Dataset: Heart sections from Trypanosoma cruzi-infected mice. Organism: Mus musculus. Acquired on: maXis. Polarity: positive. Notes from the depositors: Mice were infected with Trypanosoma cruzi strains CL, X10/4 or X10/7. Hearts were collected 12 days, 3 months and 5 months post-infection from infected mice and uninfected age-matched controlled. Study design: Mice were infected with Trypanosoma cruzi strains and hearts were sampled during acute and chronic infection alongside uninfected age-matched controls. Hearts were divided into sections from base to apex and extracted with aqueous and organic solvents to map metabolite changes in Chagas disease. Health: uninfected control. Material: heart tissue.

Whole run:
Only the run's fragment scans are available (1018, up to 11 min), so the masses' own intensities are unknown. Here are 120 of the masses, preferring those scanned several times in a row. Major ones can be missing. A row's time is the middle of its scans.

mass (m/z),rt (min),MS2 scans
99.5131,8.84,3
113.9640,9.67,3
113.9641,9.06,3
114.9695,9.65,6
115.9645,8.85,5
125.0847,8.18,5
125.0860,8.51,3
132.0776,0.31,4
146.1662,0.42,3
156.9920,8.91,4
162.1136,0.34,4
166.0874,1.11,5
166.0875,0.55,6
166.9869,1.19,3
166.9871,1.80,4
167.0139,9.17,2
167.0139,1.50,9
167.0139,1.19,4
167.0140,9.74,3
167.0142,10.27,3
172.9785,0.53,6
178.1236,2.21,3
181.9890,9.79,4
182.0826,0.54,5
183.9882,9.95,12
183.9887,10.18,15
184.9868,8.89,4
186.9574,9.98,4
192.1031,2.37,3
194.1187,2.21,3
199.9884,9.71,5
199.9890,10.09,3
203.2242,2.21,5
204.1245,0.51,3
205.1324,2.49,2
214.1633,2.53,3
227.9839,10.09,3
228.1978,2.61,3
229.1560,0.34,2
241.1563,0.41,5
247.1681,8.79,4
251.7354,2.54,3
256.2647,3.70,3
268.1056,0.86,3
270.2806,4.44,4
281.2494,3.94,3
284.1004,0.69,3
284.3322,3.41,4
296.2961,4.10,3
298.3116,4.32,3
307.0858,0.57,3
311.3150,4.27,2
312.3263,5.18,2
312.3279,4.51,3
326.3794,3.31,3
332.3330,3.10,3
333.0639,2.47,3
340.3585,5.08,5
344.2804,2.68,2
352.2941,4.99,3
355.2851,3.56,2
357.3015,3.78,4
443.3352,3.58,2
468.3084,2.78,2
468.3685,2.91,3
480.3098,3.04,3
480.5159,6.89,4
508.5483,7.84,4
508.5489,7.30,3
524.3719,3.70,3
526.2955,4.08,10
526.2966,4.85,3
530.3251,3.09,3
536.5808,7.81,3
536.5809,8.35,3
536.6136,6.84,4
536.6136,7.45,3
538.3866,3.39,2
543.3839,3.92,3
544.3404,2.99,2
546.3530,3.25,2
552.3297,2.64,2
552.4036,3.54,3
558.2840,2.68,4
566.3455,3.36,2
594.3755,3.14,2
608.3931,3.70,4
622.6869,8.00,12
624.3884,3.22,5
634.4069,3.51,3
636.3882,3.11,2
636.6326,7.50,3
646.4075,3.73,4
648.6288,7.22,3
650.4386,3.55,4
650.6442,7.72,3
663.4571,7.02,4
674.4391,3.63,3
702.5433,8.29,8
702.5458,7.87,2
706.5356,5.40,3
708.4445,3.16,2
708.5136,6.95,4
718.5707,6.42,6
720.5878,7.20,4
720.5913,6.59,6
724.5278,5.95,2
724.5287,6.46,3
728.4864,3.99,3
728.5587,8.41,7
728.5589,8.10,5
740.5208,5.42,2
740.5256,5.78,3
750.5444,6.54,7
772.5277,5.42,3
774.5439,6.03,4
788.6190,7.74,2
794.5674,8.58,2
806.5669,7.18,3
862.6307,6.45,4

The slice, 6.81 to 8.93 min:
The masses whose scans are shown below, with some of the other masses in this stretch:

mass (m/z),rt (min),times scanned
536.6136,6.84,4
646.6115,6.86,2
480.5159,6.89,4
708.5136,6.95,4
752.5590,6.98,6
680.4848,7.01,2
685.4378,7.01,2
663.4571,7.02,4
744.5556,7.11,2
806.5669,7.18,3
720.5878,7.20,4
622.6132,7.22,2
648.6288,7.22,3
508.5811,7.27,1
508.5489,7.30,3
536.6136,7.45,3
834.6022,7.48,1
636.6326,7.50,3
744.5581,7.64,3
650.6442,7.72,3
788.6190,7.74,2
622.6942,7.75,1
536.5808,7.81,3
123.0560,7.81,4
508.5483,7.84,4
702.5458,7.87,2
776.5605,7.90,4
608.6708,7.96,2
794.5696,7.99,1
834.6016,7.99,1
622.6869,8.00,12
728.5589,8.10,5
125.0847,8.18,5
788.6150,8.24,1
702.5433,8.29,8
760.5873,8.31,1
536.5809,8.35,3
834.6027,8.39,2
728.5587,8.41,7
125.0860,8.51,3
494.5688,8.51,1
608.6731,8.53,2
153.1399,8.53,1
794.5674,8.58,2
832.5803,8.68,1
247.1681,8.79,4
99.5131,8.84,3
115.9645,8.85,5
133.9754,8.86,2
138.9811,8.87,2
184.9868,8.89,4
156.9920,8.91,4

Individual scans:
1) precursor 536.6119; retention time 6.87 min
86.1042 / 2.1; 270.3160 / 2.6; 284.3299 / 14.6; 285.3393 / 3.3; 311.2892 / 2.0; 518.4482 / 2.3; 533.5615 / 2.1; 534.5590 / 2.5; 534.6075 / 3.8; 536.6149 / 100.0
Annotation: Ion formula probably C37H78N+.

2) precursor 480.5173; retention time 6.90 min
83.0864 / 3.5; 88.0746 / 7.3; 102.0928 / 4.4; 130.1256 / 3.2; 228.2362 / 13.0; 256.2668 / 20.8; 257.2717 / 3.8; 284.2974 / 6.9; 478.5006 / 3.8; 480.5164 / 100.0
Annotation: Ion formula probably C32H66NO+. A better scan would help confirm this.

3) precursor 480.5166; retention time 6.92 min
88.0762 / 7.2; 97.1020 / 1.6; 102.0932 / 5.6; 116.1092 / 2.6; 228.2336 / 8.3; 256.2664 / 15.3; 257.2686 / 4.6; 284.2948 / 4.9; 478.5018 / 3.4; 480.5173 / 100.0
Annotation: Ion formula probably C32H66NO+. A better scan would help confirm this.

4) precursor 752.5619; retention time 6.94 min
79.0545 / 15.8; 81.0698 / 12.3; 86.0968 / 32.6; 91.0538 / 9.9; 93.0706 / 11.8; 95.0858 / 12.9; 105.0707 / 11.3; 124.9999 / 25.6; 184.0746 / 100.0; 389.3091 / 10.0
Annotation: Ion formula probably C43H79NO7P+. Estimated probability 0.88. Class: Glycerophospholipids. A better scan would help confirm this.
Assigned peaks:
  m/z 105.0707 C8H9+
  m/z 95.0858 C7H11+
  m/z 93.0706 C7H9+
  m/z 91.0538 C7H7+
  m/z 86.0968 C5H12N+
  m/z 81.0698 C6H9+
  m/z 79.0545 C6H7+

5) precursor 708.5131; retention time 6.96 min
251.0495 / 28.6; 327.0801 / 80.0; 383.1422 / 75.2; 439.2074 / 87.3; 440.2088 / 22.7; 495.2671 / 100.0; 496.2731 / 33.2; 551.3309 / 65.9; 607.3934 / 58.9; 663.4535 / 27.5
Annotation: Mass differences fit C2H7N to 663.4535.

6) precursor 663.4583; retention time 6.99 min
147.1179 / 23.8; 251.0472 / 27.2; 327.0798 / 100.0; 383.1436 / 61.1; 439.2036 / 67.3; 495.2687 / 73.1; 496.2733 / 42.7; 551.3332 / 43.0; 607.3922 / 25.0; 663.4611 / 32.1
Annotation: Formula C42H63O4P, ion [M+H]+. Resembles Tris(2,4-di-tert-butylphenyl)phosphate (CC(C)(C)c1ccc(OP(=O)(Oc2ccc(C(C)(C)C)cc2C(C)(C)C)Oc2ccc(C(C)(C)C)cc2C(C)(C)C)c(C(C)(C)C)c1) but not peak for peak; possibly an isomer.
Assigned peaks:
  m/z 663.4611 precursor
  m/z 607.3922 C38H56O4P+ (C4H8 lost)
  m/z 551.3332 C34H48O4P+
  m/z 495.2687 C30H40O4P+
  m/z 439.2036 C26H32O4P+
  m/z 383.1436 C22H24O4P+

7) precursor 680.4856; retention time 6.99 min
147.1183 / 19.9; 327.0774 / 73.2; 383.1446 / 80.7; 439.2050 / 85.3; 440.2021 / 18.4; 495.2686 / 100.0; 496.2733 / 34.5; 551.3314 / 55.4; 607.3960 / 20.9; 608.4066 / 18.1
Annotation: Appears at about the same time as scan 6, and the two masses fit one molecule, C42H63O4P, as [M+H]+ there and [M+NH4]+ here. Tentatively Tris(2,4-di-tert-butylphenyl)phosphate, CC(C)(C)c1ccc(OP(=O)(Oc2ccc(C(C)(C)C)cc2C(C)(C)C)Oc2ccc(C(C)(C)C)cc2C(C)(C)C)c(C(C)(C)C)c1 (C42H63O4P, [M+NH4]+). Estimated probability 0.69.
Chance of each structure for C42H63O4P [M+NH4]+:
  Tris(2,4-di-tert-butylphenyl)phosphate, CC(C)(C)c1ccc(OP(=O)(Oc2ccc(C(C)(C)C)cc2C(C)(C)C)Oc2ccc(C(C)(C)C)cc2C(C)(C)C)c(C(C)(C)C)c1 (69%)
  none of these (31%)
Assigned peaks:
  m/z 607.3960 C38H56O4P+ (C4H11N lost)
  m/z 551.3314 C34H48O4P+
  m/z 495.2686 C30H40O4P+
  m/z 440.2021 C25H31NO4P+
  m/z 439.2050 C26H32O4P+
  m/z 383.1446 C22H24O4P+
  m/z 327.0774 C18H16O4P+
  m/z 147.1183 C11H15+

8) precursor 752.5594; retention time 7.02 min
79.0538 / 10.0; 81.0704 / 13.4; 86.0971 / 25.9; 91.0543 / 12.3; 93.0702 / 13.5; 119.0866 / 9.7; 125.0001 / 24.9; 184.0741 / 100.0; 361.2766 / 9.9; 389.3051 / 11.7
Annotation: The ion is C43H79NO7P+. Estimated probability 0.92. Class: Glycerophospholipids. A better scan would help confirm this.
Assigned peaks:
  m/z 389.3051 C25H41O3+
  m/z 361.2766 C23H37O3+
  m/z 119.0866 C9H11+
  m/z 93.0702 C7H9+
  m/z 91.0543 C7H7+
  m/z 86.0971 C5H12N+
  m/z 81.0704 C6H9+
  m/z 79.0538 C6H7+

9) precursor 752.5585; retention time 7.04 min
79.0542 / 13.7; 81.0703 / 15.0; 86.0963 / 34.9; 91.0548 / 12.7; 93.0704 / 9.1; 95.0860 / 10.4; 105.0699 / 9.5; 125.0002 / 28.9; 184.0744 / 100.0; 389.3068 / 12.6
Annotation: Ion formula probably C43H79NO7P+. Estimated probability 0.89. Class: Glycerophospholipids. A better scan would help confirm this.
Assigned peaks:
  m/z 389.3068 C25H41O3+
  m/z 105.0699 C8H9+
  m/z 95.0860 C7H11+
  m/z 93.0704 C7H9+
  m/z 91.0548 C7H7+
  m/z 86.0963 C5H12N+
  m/z 81.0703 C6H9+
  m/z 79.0542 C6H7+

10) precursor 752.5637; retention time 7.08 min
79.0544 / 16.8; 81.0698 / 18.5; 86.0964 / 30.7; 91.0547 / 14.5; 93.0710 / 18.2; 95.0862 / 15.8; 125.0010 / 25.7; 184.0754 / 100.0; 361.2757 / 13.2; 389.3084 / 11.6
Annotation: Ion formula probably C43H79NO7P+. A better scan would help confirm this. Estimated probability 0.78.
Assigned peaks:
  m/z 361.2757 C23H37O3+
  m/z 95.0862 C7H11+
  m/z 93.0710 C7H9+
  m/z 91.0547 C7H7+
  m/z 86.0964 C5H12N+
  m/z 81.0698 C6H9+
  m/z 79.0544 C6H7+

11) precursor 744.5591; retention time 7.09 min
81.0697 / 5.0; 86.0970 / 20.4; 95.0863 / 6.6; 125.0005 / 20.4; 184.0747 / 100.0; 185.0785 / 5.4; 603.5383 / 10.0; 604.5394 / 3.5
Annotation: The ion is C41H79NO8P+. Estimated probability 0.90. Class: Glycerophospholipids. A better scan would help confirm this.
Assigned peaks:
  m/z 603.5383 C39H71O4+
  m/z 95.0863 C7H11+
  m/z 86.0970 C5H12N+
  m/z 81.0697 C6H9+

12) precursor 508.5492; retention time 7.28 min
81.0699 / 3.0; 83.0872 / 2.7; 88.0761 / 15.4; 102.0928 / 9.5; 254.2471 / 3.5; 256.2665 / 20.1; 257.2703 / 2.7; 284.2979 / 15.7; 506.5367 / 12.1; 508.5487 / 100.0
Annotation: Ion C34H70NO+, likely [M+H]+ of C34H69NO; structure open. Estimated probability 0.91. Class: Fatty Acyls.
Chance of each structure for C34H69NO [M+H]+:
  N-octadecylhexadecanamide, CCCCCCCCCCCCCCCCCCNC(=O)CCCCCCCCCCCCCCC (51%)
  N-hexadecyloctadecanamide, CCCCCCCCCCCCCCCCCC(=O)NCCCCCCCCCCCCCCCC (10%)
  none of these (39%)
Assigned peaks:
  m/z 508.5487 precursor
  m/z 284.2979 C18H38NO+
  m/z 254.2471 C16H32NO+
  m/z 102.0928 C5H12NO+
  m/z 88.0761 C4H10NO+
  m/z 81.0699 C6H9+

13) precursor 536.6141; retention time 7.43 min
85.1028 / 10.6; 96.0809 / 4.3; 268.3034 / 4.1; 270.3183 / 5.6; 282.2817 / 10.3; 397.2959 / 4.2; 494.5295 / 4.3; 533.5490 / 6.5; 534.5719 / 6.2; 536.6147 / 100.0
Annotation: Ion formula probably C37H78N+. A better scan would help confirm this.

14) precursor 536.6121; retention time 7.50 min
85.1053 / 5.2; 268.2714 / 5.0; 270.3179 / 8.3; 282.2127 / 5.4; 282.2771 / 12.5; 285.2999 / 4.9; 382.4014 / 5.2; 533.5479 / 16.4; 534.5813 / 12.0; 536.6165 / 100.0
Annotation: Ion formula probably C37H78N+. A better scan would help confirm this.

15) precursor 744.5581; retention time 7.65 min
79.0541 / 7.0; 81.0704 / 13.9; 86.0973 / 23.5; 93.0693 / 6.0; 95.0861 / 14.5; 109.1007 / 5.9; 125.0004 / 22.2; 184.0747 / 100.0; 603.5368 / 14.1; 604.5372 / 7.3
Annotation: The ion is C41H79NO8P+. A better scan would help confirm this. Estimated probability 0.92.
Assigned peaks:
  m/z 603.5368 C39H71O4+
  m/z 109.1007 C8H13+
  m/z 95.0861 C7H11+
  m/z 93.0693 C7H9+
  m/z 86.0973 C5H12N+
  m/z 81.0704 C6H9+
  m/z 79.0541 C6H7+

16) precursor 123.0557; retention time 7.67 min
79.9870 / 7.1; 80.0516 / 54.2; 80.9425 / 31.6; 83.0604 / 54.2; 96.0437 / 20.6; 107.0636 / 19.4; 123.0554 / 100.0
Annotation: The ion is C6H7N2O+. A better scan would help confirm this.

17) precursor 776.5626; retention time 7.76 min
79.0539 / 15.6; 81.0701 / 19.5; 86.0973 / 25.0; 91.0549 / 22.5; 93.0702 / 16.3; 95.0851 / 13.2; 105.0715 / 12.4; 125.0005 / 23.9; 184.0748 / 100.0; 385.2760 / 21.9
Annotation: Ion formula probably C45H79NO7P+. Estimated probability 0.85. Class: Glycerophospholipids.
Assigned peaks:
  m/z 385.2760 C25H37O3+
  m/z 105.0715 C8H9+
  m/z 95.0851 C7H11+
  m/z 93.0702 C7H9+
  m/z 91.0549 C7H7+
  m/z 86.0973 C5H12N+
  m/z 81.0701 C6H9+
  m/z 79.0539 C6H7+

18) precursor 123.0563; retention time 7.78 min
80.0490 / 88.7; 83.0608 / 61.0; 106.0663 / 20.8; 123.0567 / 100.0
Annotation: Likely Nicotinamide, NC(=O)c1cccnc1 (C6H6N2O, [M+H]+). Estimated probability 0.88. Class: Pyridines and derivatives.
Chance of each structure for C6H6N2O [M+H]+:
  Nicotinamide, NC(=O)c1cccnc1 (88%)
  none of these (12%)
Assigned peaks:
  m/z 123.0567 precursor
  m/z 80.0490 C5H6N+ (HNCO lost)

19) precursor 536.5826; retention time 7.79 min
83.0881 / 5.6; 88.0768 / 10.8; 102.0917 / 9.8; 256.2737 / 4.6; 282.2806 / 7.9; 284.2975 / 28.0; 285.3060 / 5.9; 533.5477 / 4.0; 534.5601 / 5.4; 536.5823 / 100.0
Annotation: Low-mass fragments fit 88.0768 C4H10NO+.

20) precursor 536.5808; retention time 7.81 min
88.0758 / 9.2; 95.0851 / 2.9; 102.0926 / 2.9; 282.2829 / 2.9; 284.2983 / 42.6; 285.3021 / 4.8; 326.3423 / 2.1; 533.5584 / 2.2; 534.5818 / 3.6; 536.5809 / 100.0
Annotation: Ion formula probably C36H74NO+. A better scan would help confirm this.

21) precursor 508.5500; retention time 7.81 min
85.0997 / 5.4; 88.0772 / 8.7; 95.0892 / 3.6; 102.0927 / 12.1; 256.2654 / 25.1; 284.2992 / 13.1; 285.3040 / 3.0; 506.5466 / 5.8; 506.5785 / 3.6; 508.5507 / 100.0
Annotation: Ion formula probably C34H70NO+. A better scan would help confirm this. Estimated probability 0.72.
Chance of each structure for C34H69NO [M+H]+:
  N-octadecylhexadecanamide, CCCCCCCCCCCCCCCCCCNC(=O)CCCCCCCCCCCCCCC (33%)
  none of these (67%)
Assigned peaks:
  m/z 508.5507 precursor
  m/z 256.2654 C16H34NO+
  m/z 102.0927 C5H12NO+
  m/z 88.0772 C4H10NO+

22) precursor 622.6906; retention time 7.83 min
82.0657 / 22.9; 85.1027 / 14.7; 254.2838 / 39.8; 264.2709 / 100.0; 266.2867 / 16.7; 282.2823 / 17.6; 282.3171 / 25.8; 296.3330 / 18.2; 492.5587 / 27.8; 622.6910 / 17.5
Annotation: Ion formula probably C42H88NO+.

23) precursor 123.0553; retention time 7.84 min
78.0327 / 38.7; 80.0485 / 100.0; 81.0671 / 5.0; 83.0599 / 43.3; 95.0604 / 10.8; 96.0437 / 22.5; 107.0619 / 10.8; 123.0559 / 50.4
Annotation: Likely Nicotinamide, NC(=O)c1cccnc1 (C6H6N2O, [M+H]+). Estimated probability 0.86. Class: Pyridines and derivatives.
Chance of each structure for C6H6N2O [M+H]+:
  Nicotinamide, NC(=O)c1cccnc1 (86%)
  none of these (14%)
Assigned peaks:
  m/z 123.0559 precursor
  m/z 96.0437 C5H6NO+ (HCN lost)
  m/z 95.0604 C5H7N2+ (CO lost)
  m/z 80.0485 C5H6N+ (HNCO lost)
  m/z 78.0327 C5H4N+ (CH3NO lost)

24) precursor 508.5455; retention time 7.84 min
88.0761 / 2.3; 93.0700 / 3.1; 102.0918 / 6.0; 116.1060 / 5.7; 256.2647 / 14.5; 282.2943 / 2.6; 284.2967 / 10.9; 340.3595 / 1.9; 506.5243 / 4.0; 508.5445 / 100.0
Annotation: Ion C34H70NO+, likely [M+H]+ of C34H69NO; structure open. Estimated probability 0.80.
Assigned peaks:
  m/z 508.5445 precursor
  m/z 340.3595 C22H46NO+
  m/z 284.2967 C18H38NO+
  m/z 256.2647 C16H34NO+
  m/z 116.1060 C6H14NO+
  m/z 102.0918 C5H12NO+
  m/z 93.0700 C7H9+
  m/z 88.0761 C4H10NO+

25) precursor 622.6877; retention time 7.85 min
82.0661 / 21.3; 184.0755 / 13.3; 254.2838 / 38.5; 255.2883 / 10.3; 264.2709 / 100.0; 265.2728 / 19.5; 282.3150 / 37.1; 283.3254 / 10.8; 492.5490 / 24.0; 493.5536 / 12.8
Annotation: Ion formula probably C42H88NO+.

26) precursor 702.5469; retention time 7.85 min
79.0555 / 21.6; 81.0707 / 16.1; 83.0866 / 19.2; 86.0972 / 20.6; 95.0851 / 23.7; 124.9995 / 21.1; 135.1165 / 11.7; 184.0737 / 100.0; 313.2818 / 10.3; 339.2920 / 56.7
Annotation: Ion formula probably C39H77NO7P+. Estimated probability 0.58.
Assigned peaks:
  m/z 339.2920 C21H39O3+
  m/z 135.1165 C10H15+
  m/z 95.0851 C7H11+
  m/z 86.0972 C5H12N+
  m/z 83.0866 C6H11+
  m/z 81.0707 C6H9+
  m/z 79.0555 C6H7+

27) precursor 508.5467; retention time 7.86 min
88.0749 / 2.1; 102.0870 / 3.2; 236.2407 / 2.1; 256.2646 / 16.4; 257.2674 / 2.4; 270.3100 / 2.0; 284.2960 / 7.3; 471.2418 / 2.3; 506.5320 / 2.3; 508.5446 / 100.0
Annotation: Tentatively N-octadecylhexadecanamide, CCCCCCCCCCCCCCCCCCNC(=O)CCCCCCCCCCCCCCC or a related isomer (C34H69NO, [M+H]+). Estimated probability 0.54.
Assigned peaks:
  m/z 508.5446 precursor
  m/z 284.2960 C18H38NO+
  m/z 256.2646 C16H34NO+
  m/z 88.0749 C4H10NO+

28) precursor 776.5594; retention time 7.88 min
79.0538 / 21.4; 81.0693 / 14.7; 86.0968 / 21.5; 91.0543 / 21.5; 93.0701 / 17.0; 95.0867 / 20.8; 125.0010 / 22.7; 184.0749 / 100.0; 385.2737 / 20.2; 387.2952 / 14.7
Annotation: Ion formula probably C45H79NO7P+. Estimated probability 0.85. Class: Glycerophospholipids.
Assigned peaks:
  m/z 95.0867 C7H11+
  m/z 93.0701 C7H9+
  m/z 91.0543 C7H7+
  m/z 86.0968 C5H12N+
  m/z 81.0693 C6H9+
  m/z 79.0538 C6H7+

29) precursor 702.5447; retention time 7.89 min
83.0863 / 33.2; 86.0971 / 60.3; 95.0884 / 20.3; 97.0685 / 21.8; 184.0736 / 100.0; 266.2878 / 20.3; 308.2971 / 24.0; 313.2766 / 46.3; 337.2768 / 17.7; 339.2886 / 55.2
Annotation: Ion formula probably C39H77NO7P+. Estimated probability 0.80. Class: Glycerophospholipids.
Assigned peaks:
  m/z 339.2886 C21H39O3+
  m/z 308.2971 C20H38NO+
  m/z 86.0971 C5H12N+
  m/z 83.0863 C6H11+

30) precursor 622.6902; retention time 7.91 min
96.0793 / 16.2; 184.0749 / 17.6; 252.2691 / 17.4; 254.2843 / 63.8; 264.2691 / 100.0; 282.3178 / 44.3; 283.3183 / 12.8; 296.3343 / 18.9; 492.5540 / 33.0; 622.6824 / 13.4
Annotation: Ion formula probably C42H88NO+. A better scan would help confirm this.

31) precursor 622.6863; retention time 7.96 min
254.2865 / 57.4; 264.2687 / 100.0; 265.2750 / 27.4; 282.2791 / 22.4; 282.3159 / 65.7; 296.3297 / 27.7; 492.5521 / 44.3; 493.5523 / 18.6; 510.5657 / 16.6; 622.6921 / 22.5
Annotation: Ion formula probably C42H88NO+.

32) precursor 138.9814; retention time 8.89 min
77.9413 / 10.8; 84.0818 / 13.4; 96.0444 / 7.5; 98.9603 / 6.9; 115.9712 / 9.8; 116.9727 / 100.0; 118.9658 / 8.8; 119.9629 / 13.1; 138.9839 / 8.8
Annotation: Likely inorganic or metal-containing ion. Estimated probability 0.80.

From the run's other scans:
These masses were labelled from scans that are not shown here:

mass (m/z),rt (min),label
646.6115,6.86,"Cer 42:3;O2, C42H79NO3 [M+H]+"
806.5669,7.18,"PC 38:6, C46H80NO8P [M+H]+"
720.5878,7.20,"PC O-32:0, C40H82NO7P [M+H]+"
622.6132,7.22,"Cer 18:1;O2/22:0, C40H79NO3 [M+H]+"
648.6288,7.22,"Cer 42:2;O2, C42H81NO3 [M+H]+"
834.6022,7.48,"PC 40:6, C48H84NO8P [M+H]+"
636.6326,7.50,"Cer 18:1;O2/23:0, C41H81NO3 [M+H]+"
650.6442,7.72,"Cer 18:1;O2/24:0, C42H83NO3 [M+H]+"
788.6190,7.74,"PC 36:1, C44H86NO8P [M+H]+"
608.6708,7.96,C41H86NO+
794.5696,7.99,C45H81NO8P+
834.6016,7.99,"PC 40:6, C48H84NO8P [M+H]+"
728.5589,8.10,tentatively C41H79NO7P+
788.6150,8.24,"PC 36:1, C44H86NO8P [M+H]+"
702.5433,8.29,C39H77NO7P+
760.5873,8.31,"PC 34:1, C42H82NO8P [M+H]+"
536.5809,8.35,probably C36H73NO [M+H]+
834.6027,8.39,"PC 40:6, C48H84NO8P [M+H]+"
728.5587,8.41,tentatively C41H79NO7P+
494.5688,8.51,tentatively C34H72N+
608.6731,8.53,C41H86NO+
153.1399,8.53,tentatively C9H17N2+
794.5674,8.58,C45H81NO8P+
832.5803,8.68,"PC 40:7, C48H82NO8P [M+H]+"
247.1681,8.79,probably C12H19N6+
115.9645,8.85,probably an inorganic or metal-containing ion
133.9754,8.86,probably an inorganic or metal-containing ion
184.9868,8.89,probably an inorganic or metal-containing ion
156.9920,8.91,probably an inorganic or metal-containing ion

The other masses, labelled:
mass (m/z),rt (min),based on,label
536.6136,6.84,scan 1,tentatively C37H78N+
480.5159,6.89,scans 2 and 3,tentatively C32H66NO+
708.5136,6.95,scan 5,unknown
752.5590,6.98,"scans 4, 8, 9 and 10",tentatively C43H79NO7P+
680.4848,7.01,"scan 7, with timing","probably [M+NH4]+ of the molecule that gives 663.4571 (tentatively Tris(2,4-di-tert-butylphenyl)phosphate or an isomer), usually a lab contaminant"
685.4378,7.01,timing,"probably [M+Na]+ of the molecule that gives 663.4571 (tentatively Tris(2,4-di-tert-butylphenyl)phosphate or an isomer), usually a lab contaminant"
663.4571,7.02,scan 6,"tentatively Tris(2,4-di-tert-butylphenyl)phosphate or an isomer, C42H63O4P [M+H]+, usually a lab contaminant"
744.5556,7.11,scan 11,probably C41H79NO8P+
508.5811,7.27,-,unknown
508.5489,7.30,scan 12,probably C34H69NO [M+H]+
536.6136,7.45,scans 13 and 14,tentatively C37H78N+
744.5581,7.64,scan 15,probably C41H79NO8P+
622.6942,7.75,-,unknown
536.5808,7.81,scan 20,tentatively C36H74NO+
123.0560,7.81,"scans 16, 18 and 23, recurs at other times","likely Nicotinamide, C6H6N2O [M+H]+ (perhaps background, or a peak's tail)"
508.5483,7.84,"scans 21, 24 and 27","tentatively N-octadecylhexadecanamide or an isomer, C34H69NO [M+H]+"
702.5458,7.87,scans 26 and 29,tentatively C39H77NO7P+
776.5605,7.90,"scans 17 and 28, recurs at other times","tentatively C45H79NO7P+ (perhaps background, or a peak's tail)"
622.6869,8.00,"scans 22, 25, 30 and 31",tentatively C42H88NO+
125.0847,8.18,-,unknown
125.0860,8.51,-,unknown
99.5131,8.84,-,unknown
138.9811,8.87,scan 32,probably an inorganic or metal-containing ion

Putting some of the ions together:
- At 7.02 min, 3 masses probably come from one molecule, tentatively Tris(2,4-di-tert-butylphenyl)phosphate or an isomer (C42H63O4P), usually a lab contaminant: 663.4571 [M+H]+, 685.4378 [M+Na]+ and 680.4848 [M+NH4]+.